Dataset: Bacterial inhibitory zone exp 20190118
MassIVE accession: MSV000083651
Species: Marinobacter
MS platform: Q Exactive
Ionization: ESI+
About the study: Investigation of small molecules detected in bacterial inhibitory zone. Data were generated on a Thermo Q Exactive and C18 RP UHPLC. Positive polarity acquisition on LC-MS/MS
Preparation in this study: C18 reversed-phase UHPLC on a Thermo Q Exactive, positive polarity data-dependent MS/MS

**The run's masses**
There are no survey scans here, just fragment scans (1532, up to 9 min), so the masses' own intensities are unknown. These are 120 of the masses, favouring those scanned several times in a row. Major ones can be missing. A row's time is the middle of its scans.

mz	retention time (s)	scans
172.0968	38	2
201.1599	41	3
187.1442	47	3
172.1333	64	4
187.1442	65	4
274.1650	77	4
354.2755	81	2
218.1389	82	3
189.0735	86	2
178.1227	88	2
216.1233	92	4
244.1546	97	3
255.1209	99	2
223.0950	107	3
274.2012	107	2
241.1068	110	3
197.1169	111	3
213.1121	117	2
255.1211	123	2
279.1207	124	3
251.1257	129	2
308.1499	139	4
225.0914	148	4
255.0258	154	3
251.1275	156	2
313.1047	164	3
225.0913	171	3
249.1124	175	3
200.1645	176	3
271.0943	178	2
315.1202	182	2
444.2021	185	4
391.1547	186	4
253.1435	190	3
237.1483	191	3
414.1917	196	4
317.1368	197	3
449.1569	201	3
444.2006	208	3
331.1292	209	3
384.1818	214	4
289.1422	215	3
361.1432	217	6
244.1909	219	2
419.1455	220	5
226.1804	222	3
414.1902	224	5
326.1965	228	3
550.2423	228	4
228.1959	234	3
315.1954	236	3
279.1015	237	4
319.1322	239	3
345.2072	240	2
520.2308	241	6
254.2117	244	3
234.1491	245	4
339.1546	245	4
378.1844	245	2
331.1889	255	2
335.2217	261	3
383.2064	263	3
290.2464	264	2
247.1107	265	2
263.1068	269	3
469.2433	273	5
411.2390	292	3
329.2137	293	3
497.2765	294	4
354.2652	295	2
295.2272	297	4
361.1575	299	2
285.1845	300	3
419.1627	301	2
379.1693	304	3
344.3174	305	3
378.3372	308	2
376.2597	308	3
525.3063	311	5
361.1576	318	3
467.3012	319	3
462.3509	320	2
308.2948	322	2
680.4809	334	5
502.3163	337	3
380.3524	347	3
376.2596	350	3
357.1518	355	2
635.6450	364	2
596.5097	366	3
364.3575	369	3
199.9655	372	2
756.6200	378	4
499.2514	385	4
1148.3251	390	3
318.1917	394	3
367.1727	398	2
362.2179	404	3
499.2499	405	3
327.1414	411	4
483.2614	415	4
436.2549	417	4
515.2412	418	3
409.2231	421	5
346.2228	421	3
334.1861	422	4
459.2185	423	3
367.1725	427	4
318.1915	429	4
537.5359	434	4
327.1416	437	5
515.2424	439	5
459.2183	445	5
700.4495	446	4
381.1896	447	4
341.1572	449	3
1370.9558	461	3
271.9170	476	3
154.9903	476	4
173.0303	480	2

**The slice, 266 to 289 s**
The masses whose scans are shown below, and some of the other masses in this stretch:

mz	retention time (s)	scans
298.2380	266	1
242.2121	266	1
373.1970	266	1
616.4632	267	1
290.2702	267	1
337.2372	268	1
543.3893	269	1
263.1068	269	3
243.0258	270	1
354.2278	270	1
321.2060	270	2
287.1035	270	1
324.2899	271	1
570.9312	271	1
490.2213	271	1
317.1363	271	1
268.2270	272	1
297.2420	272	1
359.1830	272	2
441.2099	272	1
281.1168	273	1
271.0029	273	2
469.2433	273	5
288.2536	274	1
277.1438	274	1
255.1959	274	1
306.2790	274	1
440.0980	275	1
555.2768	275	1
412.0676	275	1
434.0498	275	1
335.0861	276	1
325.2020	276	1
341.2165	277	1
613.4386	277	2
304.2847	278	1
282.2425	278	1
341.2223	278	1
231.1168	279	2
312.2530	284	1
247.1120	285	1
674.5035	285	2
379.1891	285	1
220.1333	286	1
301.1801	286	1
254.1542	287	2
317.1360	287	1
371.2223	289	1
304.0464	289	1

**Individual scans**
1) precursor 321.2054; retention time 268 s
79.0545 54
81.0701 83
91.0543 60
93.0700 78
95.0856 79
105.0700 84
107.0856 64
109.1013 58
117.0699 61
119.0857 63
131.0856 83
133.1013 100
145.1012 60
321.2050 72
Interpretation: C19H29O4+; most likely C19H28O4 as [M+H]+. No structure assigned. (p = 0.95).
Peak assignments: 79.0545 = C6H7+; 81.0701 = C6H9+; 91.0543 = C7H7+; 93.0700 = C7H9+; 95.0856 = C7H11+; 105.0700 = C8H9+; 107.0856 = C8H11+; 109.1013 = C8H13+; 117.0699 = C9H9+; 119.0857 = C9H11+; 131.0856 = C10H11+; 133.1013 = C10H13+; 145.1012 = C11H13+; 321.2050 = precursor

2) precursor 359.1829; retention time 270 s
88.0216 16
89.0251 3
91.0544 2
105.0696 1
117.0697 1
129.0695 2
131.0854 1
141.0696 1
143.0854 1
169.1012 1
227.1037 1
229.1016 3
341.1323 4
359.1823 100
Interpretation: Ion formula probably C19H28NaO5+.

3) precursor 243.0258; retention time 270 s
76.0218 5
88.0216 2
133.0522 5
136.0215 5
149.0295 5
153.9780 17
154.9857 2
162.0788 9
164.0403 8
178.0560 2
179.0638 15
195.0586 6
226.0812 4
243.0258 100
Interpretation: C9H11N2O2S2+; most likely C9H10N2O2S2 as [M+H]+. No structure assigned. (p = 0.84).
Peak assignments: 76.0218 = C2H6NS+; 88.0216 = C3H6NS+; 136.0215 = C7H6NS+; 153.9780 = C6H4NS2+; 179.0638 = C9H11N2S+; 195.0586 = C9H11N2OS+; 243.0258 = precursor

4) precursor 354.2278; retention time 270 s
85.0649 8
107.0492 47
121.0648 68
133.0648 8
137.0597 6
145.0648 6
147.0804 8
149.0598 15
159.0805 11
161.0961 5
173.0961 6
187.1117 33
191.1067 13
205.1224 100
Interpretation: C19H32NO5+; most likely C19H28O5 as [M+NH4]+. No structure assigned. (p = 0.87).
Peak assignments: 85.0649 = C5H9O+; 107.0492 = C7H7O+; 121.0648 = C8H9O+; 133.0648 = C9H9O+; 137.0597 = C8H9O2+; 145.0648 = C10H9O+; 147.0804 = C10H11O+; 149.0598 = C9H9O2+; 159.0805 = C11H11O+; 161.0961 = C11H13O+; 173.0961 = C12H13O+; 187.1117 = C13H15O+; 191.1067 = C12H15O2+; 205.1224 = C13H17O2+

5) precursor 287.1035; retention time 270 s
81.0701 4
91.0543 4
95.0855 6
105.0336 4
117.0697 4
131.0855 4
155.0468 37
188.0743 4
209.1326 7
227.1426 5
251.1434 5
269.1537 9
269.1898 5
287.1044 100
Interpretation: Ion formula probably C18H16NaO2+. This ion alone may not settle the call. (p = 0.86).
Peak assignments: 81.0701 = C6H9+; 91.0543 = C7H7+; 95.0855 = C7H11+; 105.0336 = C7H5O+; 117.0697 = C9H9+; 131.0855 = C10H11+; 155.0468 = C9H8NaO+; 287.1044 = precursor

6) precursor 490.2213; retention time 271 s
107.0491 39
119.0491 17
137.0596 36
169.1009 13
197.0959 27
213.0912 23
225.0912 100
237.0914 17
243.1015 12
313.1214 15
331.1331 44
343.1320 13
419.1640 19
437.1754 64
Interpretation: C29H32NO6+; most likely C29H28O6 as [M+NH4]+. No structure assigned. (p = 0.78).
Peak assignments: 107.0491 = C7H7O+; 119.0491 = C8H7O+; 137.0596 = C8H9O2+; 169.1009 = C13H13+; 197.0959 = C14H13O+; 213.0912 = C14H13O2+; 225.0912 = C15H13O2+; 237.0914 = C16H13O2+; 243.1015 = C15H15O3+; 313.1214 = C22H17O2+; 331.1331 = C22H19O3+; 343.1320 = C23H19O3+; 419.1640 = C29H23O3+; 437.1754 = C29H25O4+

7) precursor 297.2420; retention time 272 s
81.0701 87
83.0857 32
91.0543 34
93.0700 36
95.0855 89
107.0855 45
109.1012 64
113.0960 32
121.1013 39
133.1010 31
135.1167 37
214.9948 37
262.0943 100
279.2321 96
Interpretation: Ion formula C18H33O3+; adduct and structure open. (p = 0.99).
Peak assignments: 81.0701 = C6H9+; 83.0857 = C6H11+; 91.0543 = C7H7+; 93.0700 = C7H9+; 95.0855 = C7H11+; 107.0855 = C8H11+; 109.1012 = C8H13+; 113.0960 = C7H13O+; 121.1013 = C9H13+; 133.1010 = C10H13+; 135.1167 = C10H15+; 279.2321 = C18H31O2+

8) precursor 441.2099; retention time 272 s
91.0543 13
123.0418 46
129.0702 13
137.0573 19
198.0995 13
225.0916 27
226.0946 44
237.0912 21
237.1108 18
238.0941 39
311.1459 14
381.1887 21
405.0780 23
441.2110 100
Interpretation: C20H34NaO9+; most likely C20H34O9 as [M+Na]+. No structure assigned. This scan alone may not settle the call. (p = 0.81).
Peak assignments: 91.0543 = C7H7+; 123.0418 = C5H8NaO2+; 129.0702 = C10H9+; 137.0573 = C6H10NaO2+; 225.0916 = C15H13O2+; 237.0912 = C16H13O2+; 311.1459 = C14H24NaO6+; 381.1887 = C18H30NaO7+; 441.2110 = precursor

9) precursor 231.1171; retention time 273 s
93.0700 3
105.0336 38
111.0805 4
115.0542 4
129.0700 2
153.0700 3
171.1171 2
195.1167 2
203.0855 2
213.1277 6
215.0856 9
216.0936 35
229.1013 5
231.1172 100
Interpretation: Ion formula C18H15+; adduct and structure open.

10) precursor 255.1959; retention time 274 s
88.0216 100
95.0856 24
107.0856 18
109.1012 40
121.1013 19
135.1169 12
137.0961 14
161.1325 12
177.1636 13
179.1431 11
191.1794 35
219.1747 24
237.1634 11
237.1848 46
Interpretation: Ion formula C15H27O3+; adduct and structure open. (p = 1.00).
Peak assignments: 95.0856 = C7H11+; 107.0856 = C8H11+; 109.1012 = C8H13+; 121.1013 = C9H13+; 135.1169 = C10H15+; 137.0961 = C9H13O+; 161.1325 = C12H17+; 177.1636 = C13H21+; 179.1431 = C12H19O+; 191.1794 = C14H23+; 219.1747 = C15H23O+; 237.1848 = C15H25O2+

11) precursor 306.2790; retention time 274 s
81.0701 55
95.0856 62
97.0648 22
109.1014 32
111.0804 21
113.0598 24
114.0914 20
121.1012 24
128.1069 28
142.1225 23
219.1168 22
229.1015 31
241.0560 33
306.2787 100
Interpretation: Tentatively the lipid FA 20:3 amide (C20H35NO, [M+H]+). (p = 0.57).
Peak assignments: 81.0701 = C6H9+; 95.0856 = C7H11+; 97.0648 = C6H9O+; 109.1014 = C8H13+; 111.0804 = C7H11O+; 114.0914 = C6H12NO+; 121.1012 = C9H13+; 128.1069 = C7H14NO+; 142.1225 = C8H16NO+; 306.2787 = precursor

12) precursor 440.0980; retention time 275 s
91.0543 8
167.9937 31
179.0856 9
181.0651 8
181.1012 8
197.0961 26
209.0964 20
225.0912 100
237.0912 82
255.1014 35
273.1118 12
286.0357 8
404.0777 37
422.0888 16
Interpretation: C23H22NO4S2+; most likely C23H21NO4S2 as [M+H]+. No structure assigned. (p = 0.82).
Peak assignments: 91.0543 = C7H7+; 167.9937 = C7H6NS2+; 179.0856 = C14H11+; 181.0651 = C13H9O+; 181.1012 = C14H13+; 197.0961 = C14H13O+; 209.0964 = C15H13O+; 225.0912 = C15H13O2+; 237.0912 = C16H13O2+; 255.1014 = C16H15O3+; 273.1118 = C16H17O4+; 286.0357 = C15H12NOS2+; 404.0777 = C23H18NO2S2+; 422.0888 = C23H20NO3S2+

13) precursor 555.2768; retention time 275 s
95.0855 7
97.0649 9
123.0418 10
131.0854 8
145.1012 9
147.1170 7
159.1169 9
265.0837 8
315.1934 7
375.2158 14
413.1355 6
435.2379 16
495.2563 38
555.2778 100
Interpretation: Precursor loses C2H4O2 to 495.2563, C6H12O6 to 375.2158. By mass alone: 159.1169 C12H15+, 147.1170 C11H15+, 145.1012 C11H13+. No confident formula. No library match.

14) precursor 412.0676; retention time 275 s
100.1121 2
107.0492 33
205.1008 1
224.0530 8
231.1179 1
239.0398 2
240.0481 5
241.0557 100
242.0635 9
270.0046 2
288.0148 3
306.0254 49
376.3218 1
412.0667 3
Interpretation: Ion formula probably C21H18NO4S2+. (p = 0.62).
Peak assignments: 107.0492 = C7H7O+; 224.0530 = C14H10NS+; 240.0481 = C14H10NOS+; 242.0635 = C14H12NOS+; 306.0254 = C14H12NO3S2+; 412.0667 = precursor

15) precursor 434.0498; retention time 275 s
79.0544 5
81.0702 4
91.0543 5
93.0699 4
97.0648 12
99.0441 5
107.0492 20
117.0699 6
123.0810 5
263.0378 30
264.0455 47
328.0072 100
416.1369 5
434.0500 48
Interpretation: By mass alone: 117.0699 C9H9+, 79.0544 C6H7+. No confident formula. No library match.

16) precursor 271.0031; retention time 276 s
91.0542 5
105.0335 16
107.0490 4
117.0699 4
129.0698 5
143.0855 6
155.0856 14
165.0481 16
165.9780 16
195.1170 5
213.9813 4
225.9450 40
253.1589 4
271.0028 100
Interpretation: Ion formula probably C10H11N2OS3+. (p = 0.56).
Peak assignments: 91.0542 = C7H7+; 105.0335 = C7H5O+; 107.0490 = C7H7O+; 117.0699 = C9H9+; 129.0698 = C10H9+; 165.0481 = C8H9N2S+; 165.9780 = C7H4NS2+; 213.9813 = C8H8NS3+; 271.0028 = precursor

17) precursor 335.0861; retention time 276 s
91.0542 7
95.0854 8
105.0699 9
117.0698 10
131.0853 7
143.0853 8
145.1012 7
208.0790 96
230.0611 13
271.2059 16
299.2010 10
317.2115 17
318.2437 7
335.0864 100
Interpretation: No confident formula. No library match.

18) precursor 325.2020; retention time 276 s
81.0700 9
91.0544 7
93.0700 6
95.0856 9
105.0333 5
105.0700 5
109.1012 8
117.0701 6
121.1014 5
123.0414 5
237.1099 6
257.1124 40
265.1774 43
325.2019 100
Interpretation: By mass alone: 121.1014 C9H13+, 117.0701 C9H9+, 109.1012 C8H13+, 105.0700 C8H9+, 95.0856 C7H11+, 93.0700 C7H9+, 91.0544 C7H7+, 81.0700 C6H9+. Often a marker: 91.0544 (benzyl or tropylium); isomers are possible. No confident formula. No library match.

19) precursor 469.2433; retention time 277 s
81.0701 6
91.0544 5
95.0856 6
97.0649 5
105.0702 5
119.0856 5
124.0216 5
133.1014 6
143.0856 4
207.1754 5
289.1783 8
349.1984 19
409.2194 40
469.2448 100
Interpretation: Precursor loses C6H12O6 to 289.1783. By mass alone: 143.0856 C11H11+, 133.1014 C10H13+, 119.0856 C9H11+, 105.0702 C8H9+, 95.0856 C7H11+, 91.0544 C7H7+, 81.0701 C6H9+. Ranked ion formulas (unconfirmed): C24H37O9+ 0.28. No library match.

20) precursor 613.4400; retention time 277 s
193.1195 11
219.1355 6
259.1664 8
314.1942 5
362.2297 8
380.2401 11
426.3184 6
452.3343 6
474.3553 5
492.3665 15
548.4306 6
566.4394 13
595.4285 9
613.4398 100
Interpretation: Precursor loses H2O to 595.4285. Ranked ion formulas (unconfirmed): C33H61N2O8+ 0.36. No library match.

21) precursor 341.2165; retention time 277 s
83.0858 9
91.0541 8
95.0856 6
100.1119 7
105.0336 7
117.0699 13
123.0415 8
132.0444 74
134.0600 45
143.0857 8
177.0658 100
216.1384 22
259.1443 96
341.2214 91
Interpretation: By mass alone: 100.1119 C6H14N+, 95.0856 C7H11+, 83.0858 C6H11+. No confident formula. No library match.

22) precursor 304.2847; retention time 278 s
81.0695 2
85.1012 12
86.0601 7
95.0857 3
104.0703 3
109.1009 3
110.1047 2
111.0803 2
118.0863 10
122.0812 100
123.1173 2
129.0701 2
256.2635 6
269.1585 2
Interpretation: By mass alone: 122.0812 C4H12NO3+, 118.0863 C5H12NO2+, 86.0601 C4H8NO+, 85.1012 C6H13+. Ranked ion formulas (unconfirmed): C17H38NO3+ 0.46. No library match.

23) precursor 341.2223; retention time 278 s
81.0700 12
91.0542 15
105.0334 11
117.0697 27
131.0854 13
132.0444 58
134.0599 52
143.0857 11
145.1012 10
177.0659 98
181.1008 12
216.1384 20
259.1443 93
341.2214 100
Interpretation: C21H29N2O2+; most likely C21H28N2O2 as [M+H]+. No structure assigned. (p = 0.73).
Peak assignments: 81.0700 = C6H9+; 91.0542 = C7H7+; 105.0334 = C7H5O+; 117.0697 = C9H9+; 131.0854 = C10H11+; 132.0444 = C8H6NO+; 134.0599 = C8H8NO+; 143.0857 = C11H11+; 145.1012 = C11H13+; 177.0659 = C9H9N2O2+; 181.1008 = C14H13+; 216.1384 = C14H18NO+; 259.1443 = C15H19N2O2+; 341.2214 = precursor

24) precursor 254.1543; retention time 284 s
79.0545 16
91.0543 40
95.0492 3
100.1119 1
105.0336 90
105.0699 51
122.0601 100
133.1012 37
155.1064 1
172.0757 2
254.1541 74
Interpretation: [M+H]+ of C17H19NO; best candidate, uncertain: N-(2-methyl-1-phenylpropan-2-yl)benzamide, CC(C)(Cc1ccccc1)NC(=O)c1ccccc1. (p = 0.61). Class: Benzene and substituted derivatives.
Structure candidates for C17H19NO [M+H]+, most likely first: N-(2-methyl-1-phenylpropan-2-yl)benzamide, CC(C)(Cc1ccccc1)NC(=O)c1ccccc1 (0.61); not listed (0.39)
Peak assignments: 79.0545 = C6H7+; 91.0543 = C7H7+; 105.0336 = C7H5O+; 105.0699 = C8H9+; 122.0601 = C7H8NO+; 133.1012 = C10H13+; 254.1541 = precursor

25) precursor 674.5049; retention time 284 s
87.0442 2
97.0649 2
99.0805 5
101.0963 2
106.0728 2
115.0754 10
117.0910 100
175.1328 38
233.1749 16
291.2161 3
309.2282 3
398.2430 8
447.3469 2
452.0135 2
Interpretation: [M+NH4]+ of C33H68O12, probably PPG (11), CC(O)COC(C)COC(C)COC(C)COC(C)COC(C)COC(C)COC(C)COC(C)COC(C)COC(C)CO. (p = 0.71). Class: Organooxygen compounds.
Structure candidates for C33H68O12 [M+NH4]+, most likely first: PPG (11), CC(O)COC(C)COC(C)COC(C)COC(C)COC(C)COC(C)COC(C)COC(C)COC(C)COC(C)CO (0.71); not listed (0.29)
Peak assignments: 99.0805 = C6H11O+; 115.0754 = C6H11O2+; 117.0910 = C6H13O2+; 175.1328 = C9H19O3+; 233.1749 = C12H25O4+

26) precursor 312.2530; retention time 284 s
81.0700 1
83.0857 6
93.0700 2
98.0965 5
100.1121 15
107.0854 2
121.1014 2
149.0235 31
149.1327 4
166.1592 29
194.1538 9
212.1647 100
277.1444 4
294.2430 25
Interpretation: C18H34NO3+; most likely C18H33NO3 as [M+H]+. No structure assigned. (p = 0.74).
Structure candidates for C18H33NO3 [M+H]+, most likely first: O=C(O)CCCCCCCCCCC(=O)NC1CCCCC1 (in silico) (0.11); not listed (0.89)
Peak assignments: 83.0857 = C6H11+; 98.0965 = C6H12N+; 100.1121 = C6H14N+; 149.1327 = C11H17+; 166.1592 = C11H20N+; 194.1538 = C12H20NO+; 212.1647 = C12H22NO2+; 294.2430 = C18H32NO2+

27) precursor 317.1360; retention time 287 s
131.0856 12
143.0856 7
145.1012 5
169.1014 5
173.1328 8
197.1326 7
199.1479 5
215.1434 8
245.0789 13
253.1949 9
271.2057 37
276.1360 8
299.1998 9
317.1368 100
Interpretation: Ion formula probably C16H22NaO5+. (p = 0.53).
Peak assignments: 131.0856 = C10H11+; 143.0856 = C11H11+; 145.1012 = C11H13+; 169.1014 = C13H13+; 173.1328 = C13H17+; 197.1326 = C15H17+; 199.1479 = C15H19+; 215.1434 = C15H19O+; 317.1368 = precursor

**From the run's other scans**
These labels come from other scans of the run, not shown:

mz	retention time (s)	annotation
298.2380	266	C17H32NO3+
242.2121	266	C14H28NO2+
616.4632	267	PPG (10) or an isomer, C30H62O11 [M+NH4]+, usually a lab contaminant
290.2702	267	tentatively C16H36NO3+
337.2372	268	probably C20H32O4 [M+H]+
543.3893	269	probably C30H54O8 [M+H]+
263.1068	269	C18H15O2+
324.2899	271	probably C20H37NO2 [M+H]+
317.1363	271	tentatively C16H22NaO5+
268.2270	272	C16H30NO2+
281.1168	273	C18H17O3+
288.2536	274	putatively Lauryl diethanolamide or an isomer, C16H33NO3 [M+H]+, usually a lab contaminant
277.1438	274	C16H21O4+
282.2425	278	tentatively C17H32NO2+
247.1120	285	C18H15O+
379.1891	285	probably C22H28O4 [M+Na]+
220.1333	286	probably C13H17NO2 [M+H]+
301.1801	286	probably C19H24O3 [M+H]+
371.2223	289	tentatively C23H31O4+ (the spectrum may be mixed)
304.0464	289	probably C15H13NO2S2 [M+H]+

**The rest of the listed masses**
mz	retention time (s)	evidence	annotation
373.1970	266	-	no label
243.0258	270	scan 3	probably C9H10N2O2S2 [M+H]+
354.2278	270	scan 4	probably C19H28O5 [M+NH4]+
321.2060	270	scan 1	probably C19H28O4 [M+H]+
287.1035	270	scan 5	tentatively C18H16NaO2+
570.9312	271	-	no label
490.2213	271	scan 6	probably C29H28O6 [M+NH4]+
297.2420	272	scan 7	C18H33O3+
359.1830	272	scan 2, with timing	probably [M+Na]+ of the molecule that gives 354.2278 (C19H28O5)
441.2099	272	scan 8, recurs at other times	probably C20H34O9 [M+Na]+ (perhaps background, or a peak's tail)
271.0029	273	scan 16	tentatively C10H11N2OS3+
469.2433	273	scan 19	no label
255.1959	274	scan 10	C15H27O3+
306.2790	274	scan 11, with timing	tentatively FA 20:3 amide, C20H35NO [M+H]+, though it may just be [M+H-H2O]+ of the molecule that gives 324.2899 (C20H37NO2)
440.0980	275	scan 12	probably C23H21NO4S2 [M+H]+
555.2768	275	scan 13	no label
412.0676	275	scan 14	tentatively C21H18NO4S2+
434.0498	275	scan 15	no label
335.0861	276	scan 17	no label
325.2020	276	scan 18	no label
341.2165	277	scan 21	no label
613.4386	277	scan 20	no label
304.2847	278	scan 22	no label
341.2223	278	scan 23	probably C21H28N2O2 [M+H]+
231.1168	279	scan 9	probably C18H15+
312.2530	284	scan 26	probably C18H33NO3 [M+H]+
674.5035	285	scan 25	likely PPG (11), C33H68O12 [M+NH4]+, usually a lab contaminant
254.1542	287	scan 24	tentatively N-(2-methyl-1-phenylpropan-2-yl)benzamide, C17H19NO [M+H]+
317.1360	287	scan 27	tentatively C16H22NaO5+

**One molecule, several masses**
- At 270 s, 2 masses probably come from one molecule, C19H28O5: 354.2278 [M+NH4]+ and 359.1830 [M+Na]+.